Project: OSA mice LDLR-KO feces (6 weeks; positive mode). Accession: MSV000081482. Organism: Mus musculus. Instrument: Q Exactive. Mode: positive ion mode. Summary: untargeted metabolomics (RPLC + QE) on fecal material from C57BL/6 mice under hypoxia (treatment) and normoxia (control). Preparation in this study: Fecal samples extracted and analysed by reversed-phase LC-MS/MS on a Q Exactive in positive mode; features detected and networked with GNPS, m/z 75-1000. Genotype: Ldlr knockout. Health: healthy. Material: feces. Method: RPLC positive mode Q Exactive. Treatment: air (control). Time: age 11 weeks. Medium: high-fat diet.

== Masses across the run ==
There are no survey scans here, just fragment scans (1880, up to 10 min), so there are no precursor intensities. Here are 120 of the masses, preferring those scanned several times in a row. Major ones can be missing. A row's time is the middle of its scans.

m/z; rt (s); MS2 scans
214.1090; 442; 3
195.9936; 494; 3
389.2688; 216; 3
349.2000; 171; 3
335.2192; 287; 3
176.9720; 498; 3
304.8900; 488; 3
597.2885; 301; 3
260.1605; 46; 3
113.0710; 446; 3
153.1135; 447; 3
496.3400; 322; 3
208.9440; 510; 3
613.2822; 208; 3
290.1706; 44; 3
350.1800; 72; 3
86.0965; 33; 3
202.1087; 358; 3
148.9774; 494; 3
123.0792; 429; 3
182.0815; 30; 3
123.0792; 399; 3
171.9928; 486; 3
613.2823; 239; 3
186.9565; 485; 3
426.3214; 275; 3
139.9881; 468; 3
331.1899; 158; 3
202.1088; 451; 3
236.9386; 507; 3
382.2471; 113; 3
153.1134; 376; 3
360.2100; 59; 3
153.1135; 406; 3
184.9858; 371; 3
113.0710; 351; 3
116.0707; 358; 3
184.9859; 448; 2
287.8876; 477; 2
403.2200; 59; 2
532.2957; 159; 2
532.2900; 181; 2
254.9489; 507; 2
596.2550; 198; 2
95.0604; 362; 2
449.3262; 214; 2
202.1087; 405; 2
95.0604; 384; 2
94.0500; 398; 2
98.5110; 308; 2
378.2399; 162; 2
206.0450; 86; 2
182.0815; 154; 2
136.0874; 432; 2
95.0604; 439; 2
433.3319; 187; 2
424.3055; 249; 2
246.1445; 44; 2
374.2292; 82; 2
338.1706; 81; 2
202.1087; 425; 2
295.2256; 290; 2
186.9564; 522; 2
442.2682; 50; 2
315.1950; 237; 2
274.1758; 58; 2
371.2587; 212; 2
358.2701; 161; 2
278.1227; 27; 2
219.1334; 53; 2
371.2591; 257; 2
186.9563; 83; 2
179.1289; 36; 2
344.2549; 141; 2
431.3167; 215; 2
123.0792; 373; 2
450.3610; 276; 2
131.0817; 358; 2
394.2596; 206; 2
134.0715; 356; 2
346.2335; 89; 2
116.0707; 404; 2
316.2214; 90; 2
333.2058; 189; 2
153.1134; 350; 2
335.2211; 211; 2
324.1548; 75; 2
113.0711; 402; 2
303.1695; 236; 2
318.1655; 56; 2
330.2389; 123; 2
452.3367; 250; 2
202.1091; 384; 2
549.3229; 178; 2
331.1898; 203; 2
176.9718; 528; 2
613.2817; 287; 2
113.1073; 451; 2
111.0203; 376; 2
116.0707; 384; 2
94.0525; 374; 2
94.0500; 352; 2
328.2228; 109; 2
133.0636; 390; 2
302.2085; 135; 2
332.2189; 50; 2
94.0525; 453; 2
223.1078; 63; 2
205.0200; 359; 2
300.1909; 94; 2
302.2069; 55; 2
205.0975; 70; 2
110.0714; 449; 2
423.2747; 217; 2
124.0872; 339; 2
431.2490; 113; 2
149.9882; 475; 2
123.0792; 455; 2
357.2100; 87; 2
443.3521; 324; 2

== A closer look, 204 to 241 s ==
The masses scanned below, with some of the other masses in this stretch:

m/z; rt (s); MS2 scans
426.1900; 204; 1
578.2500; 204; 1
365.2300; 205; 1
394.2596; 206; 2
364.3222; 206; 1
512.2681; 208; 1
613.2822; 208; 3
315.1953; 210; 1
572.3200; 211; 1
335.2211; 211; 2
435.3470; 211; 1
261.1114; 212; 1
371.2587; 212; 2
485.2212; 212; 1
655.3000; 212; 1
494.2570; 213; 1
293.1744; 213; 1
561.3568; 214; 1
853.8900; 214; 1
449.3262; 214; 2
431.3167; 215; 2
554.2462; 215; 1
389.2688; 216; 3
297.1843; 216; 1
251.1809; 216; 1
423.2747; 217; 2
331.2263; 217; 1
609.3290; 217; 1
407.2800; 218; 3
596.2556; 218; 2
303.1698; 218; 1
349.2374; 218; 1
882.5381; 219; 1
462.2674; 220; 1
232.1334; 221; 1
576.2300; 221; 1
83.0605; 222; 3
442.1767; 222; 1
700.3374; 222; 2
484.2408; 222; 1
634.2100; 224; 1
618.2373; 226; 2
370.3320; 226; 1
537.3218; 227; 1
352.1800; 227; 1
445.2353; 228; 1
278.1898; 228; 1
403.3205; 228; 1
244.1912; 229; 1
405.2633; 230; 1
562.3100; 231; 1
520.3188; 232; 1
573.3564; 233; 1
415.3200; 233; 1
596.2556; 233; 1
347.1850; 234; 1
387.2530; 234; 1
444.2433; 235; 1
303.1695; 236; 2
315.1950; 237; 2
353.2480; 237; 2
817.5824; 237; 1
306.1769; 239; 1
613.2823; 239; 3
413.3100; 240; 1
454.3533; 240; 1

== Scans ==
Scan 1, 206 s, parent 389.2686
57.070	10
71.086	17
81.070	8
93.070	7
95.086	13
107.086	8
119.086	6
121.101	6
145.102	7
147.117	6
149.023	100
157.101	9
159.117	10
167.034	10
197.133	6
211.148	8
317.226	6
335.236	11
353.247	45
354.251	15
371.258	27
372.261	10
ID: The ion is C24H37O4+.
Peaks: m/z 371.258 C24H35O3+; m/z 353.247 C24H33O2+; m/z 335.236 C24H31O+; m/z 317.226 C24H29+; m/z 211.148 C16H19+; m/z 197.133 C15H17+; m/z 167.034 C8H7O4+; m/z 159.117 C12H15+; m/z 157.101 C12H13+; m/z 149.023 C8H5O3+; m/z 147.117 C11H15+; m/z 145.102 C11H13+; m/z 121.101 C9H13+; m/z 119.086 C9H11+; m/z 107.086 C8H11+; m/z 95.086 C7H11+; m/z 93.070 C7H9+; m/z 81.070 C6H9+; m/z 71.086 C5H11+; m/z 57.070 C4H9+

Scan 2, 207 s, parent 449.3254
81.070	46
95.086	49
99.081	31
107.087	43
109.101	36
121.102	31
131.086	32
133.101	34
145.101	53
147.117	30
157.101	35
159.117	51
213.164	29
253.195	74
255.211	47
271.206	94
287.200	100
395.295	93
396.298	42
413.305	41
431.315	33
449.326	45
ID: Neutral losses: H2O to 431.315, 2 H2O to 413.305, 3 H2O to 395.295. Fragments with one fitting formula: 159.117 C12H15+, 157.101 C12H13+, 147.117 C11H15+, 145.101 C11H13+, 133.101 C10H13+, 131.086 C10H11+, 121.102 C9H13+, 109.101 C8H13+, 95.086 C7H11+, 81.070 C6H9+.

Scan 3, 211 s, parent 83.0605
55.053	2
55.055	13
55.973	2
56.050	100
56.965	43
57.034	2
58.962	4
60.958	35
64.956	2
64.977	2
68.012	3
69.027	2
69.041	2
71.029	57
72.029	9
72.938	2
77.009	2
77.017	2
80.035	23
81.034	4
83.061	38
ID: The ion is C4H7N2+. A better scan would help confirm this. Some main peaks are unassigned, so the spectrum may be mixed.

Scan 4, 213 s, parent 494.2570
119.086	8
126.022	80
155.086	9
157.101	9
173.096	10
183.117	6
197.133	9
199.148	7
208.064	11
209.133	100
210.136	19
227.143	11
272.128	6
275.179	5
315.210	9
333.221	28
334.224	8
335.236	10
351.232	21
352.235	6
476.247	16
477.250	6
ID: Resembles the [M+H]+ spectrum of a known compound (CC(CCC(=O)NCCS(=O)(=O)O)C1CCC2C3C=CC4CC(=O)CCC4(C)C3CC(O)C12C, m/z 496.2727); the precursor differs by -H2. Formula C26H39NO6S, [M+H]+. The formula is firmer than the structure.
Peaks: m/z 476.247 C26H38NO5S+; m/z 351.232 C24H31O2+; m/z 335.236 C24H31O+; m/z 333.221 C24H29O+; m/z 315.210 C24H27+; m/z 227.143 C16H19O+; m/z 209.133 C16H17+; m/z 208.064 C7H14NO4S+; m/z 199.148 C15H19+; m/z 197.133 C15H17+; m/z 183.117 C14H15+; m/z 173.096 C12H13O+; m/z 157.101 C12H13+; m/z 155.086 C12H11+; m/z 126.022 C2H8NO3S+; m/z 119.086 C9H11+

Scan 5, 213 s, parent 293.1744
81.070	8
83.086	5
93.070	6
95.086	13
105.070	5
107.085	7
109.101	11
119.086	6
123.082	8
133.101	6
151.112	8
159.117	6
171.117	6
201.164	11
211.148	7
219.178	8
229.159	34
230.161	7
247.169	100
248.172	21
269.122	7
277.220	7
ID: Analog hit: a known compound | CC(C(=O)O)=C1CCC2(C)CCC(O)C(C)C2C1=O | [M+H]+ | delta +26.0157 | +C2H2. Likely C17H24O4, observed as [M+H]+. Treat the relationship as a lead only.
Peaks: m/z 247.169 C16H23O2+; m/z 229.159 C16H21O+; m/z 211.148 C16H19+; m/z 201.164 C15H21+; m/z 171.117 C13H15+; m/z 159.117 C12H15+; m/z 151.112 C10H15O+; m/z 133.101 C10H13+; m/z 119.086 C9H11+; m/z 109.101 C8H13+; m/z 107.085 C8H11+; m/z 105.070 C8H9+; m/z 95.086 C7H11+; m/z 93.070 C7H9+; m/z 83.086 C6H11+; m/z 81.070 C6H9+

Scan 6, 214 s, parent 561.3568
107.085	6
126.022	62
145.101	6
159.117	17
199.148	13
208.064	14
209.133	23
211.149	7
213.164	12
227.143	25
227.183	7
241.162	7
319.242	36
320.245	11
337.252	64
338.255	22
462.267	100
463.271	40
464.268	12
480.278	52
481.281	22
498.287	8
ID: C28H53N2O7S+; most likely C28H49NO7S as [M+NH4]+. No structure assigned.
Peaks: m/z 498.287 C26H44NO6S+; m/z 480.278 C26H42NO5S+; m/z 464.268 C22H42NO7S+; m/z 462.267 C26H40NO4S+; m/z 337.252 C16H37N2O3S+; m/z 319.242 C16H35N2O2S+; m/z 241.162 C14H25OS+; m/z 227.183 C14H27S+; m/z 227.143 C16H19O+; m/z 213.164 C16H21+; m/z 211.149 C16H19+; m/z 208.064 C7H14NO4S+; m/z 199.148 C15H19+; m/z 159.117 C12H15+; m/z 145.101 C11H13+; m/z 126.022 C2H8NO3S+; m/z 107.085 C8H11+

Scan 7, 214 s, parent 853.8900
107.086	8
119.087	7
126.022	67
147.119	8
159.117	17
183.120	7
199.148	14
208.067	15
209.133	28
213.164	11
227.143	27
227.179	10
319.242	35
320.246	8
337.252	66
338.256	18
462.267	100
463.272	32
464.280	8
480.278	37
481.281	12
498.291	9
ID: Fragments with one fitting formula: 159.117 C12H15+, 107.086 C8H11+.

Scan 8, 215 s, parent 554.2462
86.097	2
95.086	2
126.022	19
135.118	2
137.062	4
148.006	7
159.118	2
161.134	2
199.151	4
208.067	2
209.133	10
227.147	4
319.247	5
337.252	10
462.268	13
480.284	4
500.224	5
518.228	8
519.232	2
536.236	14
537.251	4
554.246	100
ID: Neutral losses: H2O to 536.236. Fragments with one fitting formula: 135.118 C10H15+, 95.086 C7H11+, 86.097 C5H12N+. Candidate ion formulas, none certain: C30H37FN3O4S+ 0.10.

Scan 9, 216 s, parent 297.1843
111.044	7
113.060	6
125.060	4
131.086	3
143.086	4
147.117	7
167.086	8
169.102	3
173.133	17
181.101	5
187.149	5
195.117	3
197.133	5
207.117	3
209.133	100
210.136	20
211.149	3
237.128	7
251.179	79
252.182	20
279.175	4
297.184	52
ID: C20H25O2+; most likely C20H24O2 as [M+H]+. No structure assigned.
Ranked candidates for C20H24O2 [M+H]+: CC(C)c1ccc2c(c1)CCC1C3=C(CCC21C)C(=O)OC3 (0.44); none of these (0.56)
Peaks: m/z 297.184 precursor; m/z 279.175 C20H23O+; m/z 251.179 C19H23+; m/z 237.128 C17H17O+; m/z 209.133 C16H17+; m/z 197.133 C15H17+; m/z 187.149 C14H19+; m/z 181.101 C14H13+; m/z 173.133 C13H17+; m/z 167.086 C13H11+; m/z 147.117 C11H15+; m/z 143.086 C11H11+; m/z 125.060 C7H9O2+; m/z 113.060 C6H9O2+; m/z 111.044 C6H7O2+

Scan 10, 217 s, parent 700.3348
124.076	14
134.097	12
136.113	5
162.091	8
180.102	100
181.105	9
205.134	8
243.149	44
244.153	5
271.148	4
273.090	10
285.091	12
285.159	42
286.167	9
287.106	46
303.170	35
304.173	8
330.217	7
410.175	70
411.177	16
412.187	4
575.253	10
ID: C35H50N5O8S+; most likely C35H49N5O8S as [M+H]+. No structure assigned. Likely class: Tetrapyrroles and derivatives.
Ranked candidates for C35H49N5O8S [M+H]+: CCC1=C(C)C(Cc2[nH]c(Cc3[nH]c(CC4NC(=O)C(C)=C4CC)c(C)c3CCC(=O)O)c(CCC(=O)NCCS(=O)(=O)O)c2C)NC1=O (in silico) (0.06); CCC1=C(C)C(Cc2[nH]c(Cc3[nH]c(CC4NC(=O)C(C)=C4CC)c(C)c3CCC(=O)NCCS(=O)(=O)O)c(CCC(=O)O)c2C)NC1=O (in silico) (0.05); none of these (0.89)
Peaks: m/z 575.253 C28H39N4O7S+; m/z 410.175 C19H28N3O5S+; m/z 330.217 C19H28N3O2+; m/z 303.170 C17H23N2O3+; m/z 286.167 C15H20N5O+; m/z 243.149 C15H19N2O+; m/z 205.134 C12H17N2O+; m/z 180.102 C10H14NO2+; m/z 162.091 C10H12NO+; m/z 136.113 C9H14N+; m/z 134.097 C9H12N+; m/z 124.076 C7H10NO+

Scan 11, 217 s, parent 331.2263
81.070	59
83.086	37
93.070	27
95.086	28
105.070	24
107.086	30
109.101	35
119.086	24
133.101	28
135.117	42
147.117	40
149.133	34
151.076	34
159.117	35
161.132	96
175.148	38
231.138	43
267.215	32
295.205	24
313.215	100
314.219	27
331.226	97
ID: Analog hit: a known compound | CC(CC(=O)O)C1CCC2C3CC(O)C4CC(O)CCC4(C)C3CCC12C | [M+H-H2O]+ | delta -30.0470 | -C2H6. That gives C21H31O3+. The scaffold is a hypothesis.
Peaks: m/z 331.226 precursor; m/z 313.215 C21H29O2+; m/z 295.205 C21H27O+; m/z 231.138 C15H19O2+; m/z 175.148 C13H19+; m/z 161.132 C12H17+; m/z 159.117 C12H15+; m/z 151.076 C9H11O2+; m/z 149.133 C11H17+; m/z 147.117 C11H15+; m/z 135.117 C10H15+; m/z 133.101 C10H13+; m/z 119.086 C9H11+; m/z 109.101 C8H13+; m/z 107.086 C8H11+; m/z 105.070 C8H9+; m/z 95.086 C7H11+

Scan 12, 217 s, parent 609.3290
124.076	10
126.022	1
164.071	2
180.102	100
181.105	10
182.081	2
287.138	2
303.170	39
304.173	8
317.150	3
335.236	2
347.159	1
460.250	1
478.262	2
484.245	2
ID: Best ion formula, uncertain: C33H45N4O7+. Likely class: Tetrapyrroles and derivatives.
Peaks: m/z 303.170 C17H23N2O3+; m/z 180.102 C10H14NO2+; m/z 124.076 C7H10NO+

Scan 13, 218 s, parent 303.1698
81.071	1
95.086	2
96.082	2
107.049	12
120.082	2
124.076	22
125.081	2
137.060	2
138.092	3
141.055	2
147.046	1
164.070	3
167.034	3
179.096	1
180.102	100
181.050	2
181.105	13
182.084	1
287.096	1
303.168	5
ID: Best ion formula, uncertain: C17H23N2O3+.
Peaks: m/z 303.168 precursor; m/z 180.102 C10H14NO2+; m/z 124.076 C7H10NO+; m/z 107.049 C7H7O+

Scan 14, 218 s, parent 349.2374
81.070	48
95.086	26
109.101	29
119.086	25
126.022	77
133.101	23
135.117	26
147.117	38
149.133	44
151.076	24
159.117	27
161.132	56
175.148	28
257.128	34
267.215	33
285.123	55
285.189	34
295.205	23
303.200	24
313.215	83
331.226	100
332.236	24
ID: C21H33O4+; most likely C21H32O4 as [M+H]+. No structure assigned.
Ranked candidates for C21H32O4 [M+H]+: Alfadolone, CC12CC(=O)C3C(CCC4CC(O)CCC43C)C1CCC2C(=O)CO (0.38); CC(=O)C1(O)CCC2C3CCC4CC(O)CCC4(C)C3C(=O)CC21C (0.10); none of these (0.52)
Peaks: m/z 332.236 C21H32O3+•; m/z 331.226 C21H31O3+; m/z 313.215 C21H29O2+; m/z 295.205 C21H27O+; m/z 175.148 C13H19+; m/z 161.132 C12H17+; m/z 159.117 C12H15+; m/z 151.076 C9H11O2+; m/z 149.133 C11H17+; m/z 147.117 C11H15+; m/z 135.117 C10H15+; m/z 133.101 C10H13+; m/z 119.086 C9H11+; m/z 109.101 C8H13+; m/z 95.086 C7H11+; m/z 81.070 C6H9+

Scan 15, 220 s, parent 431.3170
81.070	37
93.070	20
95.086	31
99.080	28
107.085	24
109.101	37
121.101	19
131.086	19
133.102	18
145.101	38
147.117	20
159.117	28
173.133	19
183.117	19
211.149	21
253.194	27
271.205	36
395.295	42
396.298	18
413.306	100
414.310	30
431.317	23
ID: The ion is C27H43O4+. Likely class: Steroids and steroid derivatives.
Peaks: m/z 431.317 precursor; m/z 413.306 C27H41O3+; m/z 395.295 C27H39O2+; m/z 271.205 C19H27O+; m/z 253.194 C19H25+; m/z 211.149 C16H19+; m/z 183.117 C14H15+; m/z 173.133 C13H17+; m/z 159.117 C12H15+; m/z 147.117 C11H15+; m/z 145.101 C11H13+; m/z 133.102 C10H13+; m/z 131.086 C10H11+; m/z 121.101 C9H13+; m/z 109.101 C8H13+; m/z 107.085 C8H11+; m/z 99.080 C6H11O+; m/z 95.086 C7H11+; m/z 93.070 C7H9+; m/z 81.070 C6H9+

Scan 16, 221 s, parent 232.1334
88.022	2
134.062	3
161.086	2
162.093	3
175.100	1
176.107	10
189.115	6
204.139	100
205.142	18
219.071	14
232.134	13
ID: The ion is C14H18NO2+.
Peaks: m/z 232.134 precursor; m/z 204.139 C13H18NO+; m/z 176.107 C11H14NO+

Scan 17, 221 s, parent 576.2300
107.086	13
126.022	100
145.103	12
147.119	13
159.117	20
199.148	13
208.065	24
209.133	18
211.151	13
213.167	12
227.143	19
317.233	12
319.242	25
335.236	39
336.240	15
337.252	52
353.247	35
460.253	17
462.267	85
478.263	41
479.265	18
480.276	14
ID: The ion is C26H42NO9S2+. Likely class: Steroids and steroid derivatives.
Peaks: m/z 480.276 C26H42NO5S+; m/z 478.263 C26H40NO5S+; m/z 462.267 C22H40NO9+; m/z 353.247 C24H33O2+; m/z 337.252 C24H33O+; m/z 335.236 C24H31O+; m/z 319.242 C24H31+; m/z 227.143 C16H19O+; m/z 213.167 C13H25S+; m/z 211.151 C13H23S+; m/z 209.133 C16H17+; m/z 208.065 C7H14NO4S+; m/z 199.148 C15H19+; m/z 159.117 C12H15+; m/z 126.022 C2H8NO3S+; m/z 107.086 C8H11+

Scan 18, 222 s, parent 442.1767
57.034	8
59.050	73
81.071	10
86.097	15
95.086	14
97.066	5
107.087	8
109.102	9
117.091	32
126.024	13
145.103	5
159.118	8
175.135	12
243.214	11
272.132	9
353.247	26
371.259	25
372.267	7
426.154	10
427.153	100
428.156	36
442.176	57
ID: Fragments with one fitting formula: 107.087 C8H11+, 95.086 C7H11+, 86.097 C5H12N+, 81.071 C6H9+, 59.050 C3H7O+, 57.034 C3H5O+.

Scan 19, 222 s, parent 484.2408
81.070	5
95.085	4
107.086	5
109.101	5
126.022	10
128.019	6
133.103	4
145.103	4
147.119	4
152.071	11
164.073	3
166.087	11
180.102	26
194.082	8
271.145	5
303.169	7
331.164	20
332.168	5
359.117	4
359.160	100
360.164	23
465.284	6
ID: C26H34N3O6+; most likely C26H33N3O6 as [M+H]+. No structure assigned. Likely class: Tetrapyrroles and derivatives.
Peaks: m/z 359.160 C19H23N2O5+; m/z 331.164 C18H23N2O4+; m/z 303.169 C17H23N2O3+; m/z 271.145 C16H19N2O2+; m/z 194.082 C10H12NO3+; m/z 180.102 C10H14NO2+; m/z 166.087 C9H12NO2+; m/z 152.071 C8H10NO2+; m/z 128.019 CH6NO6+; m/z 109.101 C8H13+; m/z 107.086 C8H11+; m/z 95.085 C7H11+; m/z 81.070 C6H9+

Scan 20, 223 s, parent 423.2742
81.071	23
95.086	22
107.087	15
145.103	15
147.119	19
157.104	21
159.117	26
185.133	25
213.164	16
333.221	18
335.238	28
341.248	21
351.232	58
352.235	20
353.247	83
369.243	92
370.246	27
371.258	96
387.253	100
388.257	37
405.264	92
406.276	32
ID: Best ion formula, uncertain: C24H39O6+.

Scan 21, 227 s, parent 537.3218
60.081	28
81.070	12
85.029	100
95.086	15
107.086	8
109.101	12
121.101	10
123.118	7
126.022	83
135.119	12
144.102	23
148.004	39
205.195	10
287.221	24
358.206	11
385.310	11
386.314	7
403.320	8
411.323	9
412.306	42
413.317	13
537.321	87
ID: C25H49N2O8S+; most likely C25H48N2O8S as [M+H]+. No structure assigned. Likely class: Fatty Acyls.
Ranked candidates for C25H48N2O8S [M+H]+: C[N+](C)(C)CC(CC(=O)[O-])OC(=O)CCCCCCCCCCCCCCC(=O)NCCS(=O)(=O)O (in silico) (0.21); none of these (0.79)
Peaks: m/z 537.321 precursor; m/z 412.306 C23H42NO5+; m/z 411.323 C23H43N2O4+; m/z 403.320 C21H43N2O5+; m/z 358.206 C18H32NO4S+; m/z 287.221 C16H31O4+; m/z 205.195 C15H25+; m/z 144.102 C7H14NO2+; m/z 126.022 C2H8NO3S+; m/z 121.101 C9H13+; m/z 109.101 C8H13+; m/z 107.086 C8H11+; m/z 95.086 C7H11+; m/z 85.029 C4H5O2+; m/z 81.070 C6H9+; m/z 60.081 C3H10N+

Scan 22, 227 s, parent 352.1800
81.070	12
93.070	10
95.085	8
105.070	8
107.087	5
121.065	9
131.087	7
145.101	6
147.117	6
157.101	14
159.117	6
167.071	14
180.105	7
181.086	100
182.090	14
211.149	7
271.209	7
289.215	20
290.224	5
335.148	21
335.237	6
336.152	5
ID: Fragments with one fitting formula: 159.117 C12H15+, 157.101 C12H13+, 147.117 C11H15+, 145.101 C11H13+, 105.070 C8H9+, 95.085 C7H11+, 93.070 C7H9+, 81.070 C6H9+.

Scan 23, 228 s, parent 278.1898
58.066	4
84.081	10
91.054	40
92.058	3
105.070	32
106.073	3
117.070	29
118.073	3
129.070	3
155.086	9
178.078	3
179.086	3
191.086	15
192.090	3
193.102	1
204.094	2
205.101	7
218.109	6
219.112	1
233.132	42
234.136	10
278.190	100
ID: Level 2: Amitriptyline | C20H23N | [M+H]+ | CN(C)CCC=C1c2ccccc2CCc2ccccc21. (Benzenoids / Dibenzocycloheptenes).
Peaks: m/z 278.190 precursor; m/z 233.132 C18H17+; m/z 218.109 C17H14+•; m/z 205.101 C16H13+ (piece *C=C1c2ccccc2CCc2ccccc21); m/z 193.102 C15H13+; m/z 191.086 C15H11+; m/z 179.086 C14H11+; m/z 155.086 C12H11+; m/z 129.070 C10H9+; m/z 117.070 C9H9+; m/z 105.070 C8H9+; m/z 91.054 C7H7+ benzyl/tropylium; m/z 84.081 C5H10N+; m/z 58.066 C3H8N+ dimethyliminium

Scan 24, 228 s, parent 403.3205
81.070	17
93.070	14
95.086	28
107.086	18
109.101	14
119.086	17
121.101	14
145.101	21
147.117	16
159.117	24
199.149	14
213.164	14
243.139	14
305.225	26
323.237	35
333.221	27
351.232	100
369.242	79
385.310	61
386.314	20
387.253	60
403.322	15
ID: The ion is C26H43O3+. Likely class: Steroids and steroid derivatives.
Peaks: m/z 403.322 precursor; m/z 385.310 C26H41O2+; m/z 323.237 C23H31O+; m/z 305.225 C23H29+; m/z 213.164 C16H21+; m/z 199.149 C15H19+; m/z 159.117 C12H15+; m/z 147.117 C11H15+; m/z 145.101 C11H13+; m/z 121.101 C9H13+; m/z 119.086 C9H11+; m/z 109.101 C8H13+; m/z 107.086 C8H11+; m/z 95.086 C7H11+; m/z 93.070 C7H9+; m/z 81.070 C6H9+

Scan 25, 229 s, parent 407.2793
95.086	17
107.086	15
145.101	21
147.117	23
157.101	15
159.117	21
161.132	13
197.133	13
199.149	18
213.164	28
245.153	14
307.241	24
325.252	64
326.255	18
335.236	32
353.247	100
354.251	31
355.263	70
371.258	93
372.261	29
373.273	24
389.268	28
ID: Level 3: C24H38O5 | [M+H]+ | 3-alpha-7-beta-12-keto or isomer | CC(CCC(=O)O)C1CCC2C3C(O)CC4CC(O)CCC4(C)C3CC(=O)C12C. Compound class: Lipids and lipid-like molecules > Steroids and steroid derivatives.
Peaks: m/z 389.268 C24H37O4+; m/z 371.258 C24H35O3+; m/z 353.247 C24H33O2+; m/z 335.236 C24H31O+; m/z 325.252 C23H33O+; m/z 307.241 C23H31+; m/z 245.153 C16H21O2+; m/z 213.164 C16H21+; m/z 199.149 C15H19+; m/z 197.133 C15H17+; m/z 161.132 C12H17+; m/z 159.117 C12H15+; m/z 157.101 C12H13+; m/z 147.117 C11H15+; m/z 145.101 C11H13+; m/z 107.086 C8H11+

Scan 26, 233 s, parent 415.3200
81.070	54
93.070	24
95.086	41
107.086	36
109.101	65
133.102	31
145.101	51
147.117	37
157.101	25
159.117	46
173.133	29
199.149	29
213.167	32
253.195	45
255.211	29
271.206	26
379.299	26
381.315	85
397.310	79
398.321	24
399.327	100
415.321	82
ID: The ion is C27H43O3+. Likely class: Steroids and steroid derivatives.
Peaks: m/z 415.321 precursor; m/z 398.321 C27H42O2+•; m/z 397.310 C27H41O2+; m/z 379.299 C27H39O+; m/z 271.206 C19H27O+; m/z 255.211 C19H27+; m/z 253.195 C19H25+; m/z 199.149 C15H19+; m/z 173.133 C13H17+; m/z 159.117 C12H15+; m/z 157.101 C12H13+; m/z 147.117 C11H15+; m/z 145.101 C11H13+; m/z 133.102 C10H13+; m/z 109.101 C8H13+; m/z 107.086 C8H11+; m/z 95.086 C7H11+; m/z 93.070 C7H9+; m/z 81.070 C6H9+

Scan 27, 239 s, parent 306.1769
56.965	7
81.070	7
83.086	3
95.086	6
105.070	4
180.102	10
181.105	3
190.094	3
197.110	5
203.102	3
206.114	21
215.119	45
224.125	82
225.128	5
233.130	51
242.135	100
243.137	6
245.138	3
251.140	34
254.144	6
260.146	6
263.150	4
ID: Fragments with one fitting formula: 95.086 C7H11+, 81.070 C6H9+.

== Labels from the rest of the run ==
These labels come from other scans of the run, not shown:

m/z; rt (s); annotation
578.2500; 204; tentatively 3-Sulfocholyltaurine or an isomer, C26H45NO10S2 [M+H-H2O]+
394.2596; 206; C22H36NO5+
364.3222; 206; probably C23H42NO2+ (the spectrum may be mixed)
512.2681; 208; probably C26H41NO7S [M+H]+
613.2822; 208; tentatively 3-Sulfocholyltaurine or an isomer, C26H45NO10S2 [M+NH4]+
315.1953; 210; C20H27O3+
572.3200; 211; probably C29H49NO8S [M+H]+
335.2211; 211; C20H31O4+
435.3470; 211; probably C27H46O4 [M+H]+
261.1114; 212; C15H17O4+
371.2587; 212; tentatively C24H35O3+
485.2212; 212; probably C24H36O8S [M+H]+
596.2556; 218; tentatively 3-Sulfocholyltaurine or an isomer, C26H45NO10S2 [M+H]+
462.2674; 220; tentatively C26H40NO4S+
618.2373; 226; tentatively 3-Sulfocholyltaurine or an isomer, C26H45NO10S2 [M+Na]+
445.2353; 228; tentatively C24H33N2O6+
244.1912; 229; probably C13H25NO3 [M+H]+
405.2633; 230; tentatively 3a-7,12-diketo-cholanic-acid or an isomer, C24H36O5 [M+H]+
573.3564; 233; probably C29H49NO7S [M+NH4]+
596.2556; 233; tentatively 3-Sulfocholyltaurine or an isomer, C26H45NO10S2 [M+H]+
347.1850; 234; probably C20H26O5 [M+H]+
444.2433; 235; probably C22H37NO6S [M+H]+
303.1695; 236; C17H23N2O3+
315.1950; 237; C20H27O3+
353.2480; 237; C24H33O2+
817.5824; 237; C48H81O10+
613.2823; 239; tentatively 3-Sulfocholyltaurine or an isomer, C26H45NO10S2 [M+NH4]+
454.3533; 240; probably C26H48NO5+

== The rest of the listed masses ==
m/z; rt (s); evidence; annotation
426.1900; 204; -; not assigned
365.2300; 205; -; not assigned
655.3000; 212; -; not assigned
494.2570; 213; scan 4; probably C26H39NO6S [M+H]+
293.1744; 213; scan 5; probably C17H24O4 [M+H]+
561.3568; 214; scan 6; probably C28H49NO7S [M+NH4]+
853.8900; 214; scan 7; not assigned
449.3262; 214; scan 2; not assigned
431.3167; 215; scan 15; C27H43O4+
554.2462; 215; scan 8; not assigned
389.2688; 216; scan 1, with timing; probably [M+H-H2O]+ of the molecule that gives 407.2800 (tentatively 3-alpha-7-beta-12-keto or an isomer)
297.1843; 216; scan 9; probably C20H24O2 [M+H]+
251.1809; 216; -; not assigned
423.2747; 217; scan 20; tentatively C24H39O6+
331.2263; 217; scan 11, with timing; probably [M+H-H2O]+ of the molecule that gives 349.2374 (C21H32O4)
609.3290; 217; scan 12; tentatively C33H45N4O7+
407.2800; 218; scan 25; tentatively 3-alpha-7-beta-12-keto or an isomer, C24H38O5 [M+H]+
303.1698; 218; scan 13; tentatively C17H23N2O3+
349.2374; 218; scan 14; probably C21H32O4 [M+H]+
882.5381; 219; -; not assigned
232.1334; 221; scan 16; C14H18NO2+
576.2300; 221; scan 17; C26H42NO9S2+
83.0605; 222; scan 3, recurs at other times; probably C4H7N2+ (the spectrum may be mixed) (perhaps background, or a peak's tail)
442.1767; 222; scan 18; not assigned
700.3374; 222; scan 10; probably C35H49N5O8S [M+H]+
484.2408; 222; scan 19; probably C26H33N3O6 [M+H]+
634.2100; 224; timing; probably [M+K]+ of the molecule that gives 618.2373 (tentatively 3-Sulfocholyltaurine or an isomer)
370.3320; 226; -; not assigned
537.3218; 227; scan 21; probably C25H48N2O8S [M+H]+
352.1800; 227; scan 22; not assigned
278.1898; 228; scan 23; putatively Amitriptyline, C20H23N [M+H]+
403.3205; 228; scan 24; C26H43O3+
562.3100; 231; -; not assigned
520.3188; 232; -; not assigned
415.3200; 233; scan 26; C27H43O3+
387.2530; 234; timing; probably [M+H-H2O]+ of the molecule that gives 405.2633 (tentatively 3a-7,12-diketo-cholanic-acid or an isomer)
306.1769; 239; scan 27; not assigned
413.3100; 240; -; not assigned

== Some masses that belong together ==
- At 218 s, 2 masses probably come from one molecule, tentatively 3-alpha-7-beta-12-keto or an isomer (C24H38O5): 407.2800 [M+H]+ and 389.2688 [M+H-H2O]+.
- At 218 s, 2 masses probably come from one molecule, C21H32O4: 349.2374 [M+H]+ and 331.2263 [M+H-H2O]+.
- At 226 s, 2 masses probably come from one molecule, tentatively 3-Sulfocholyltaurine or an isomer (C26H45NO10S2): 618.2373 [M+Na]+ and 634.2100 [M+K]+.
- At 230 s, 2 masses probably come from one molecule, tentatively 3a-7,12-diketo-cholanic-acid or an isomer (C24H36O5): 405.2633 [M+H]+ and 387.2530 [M+H-H2O]+.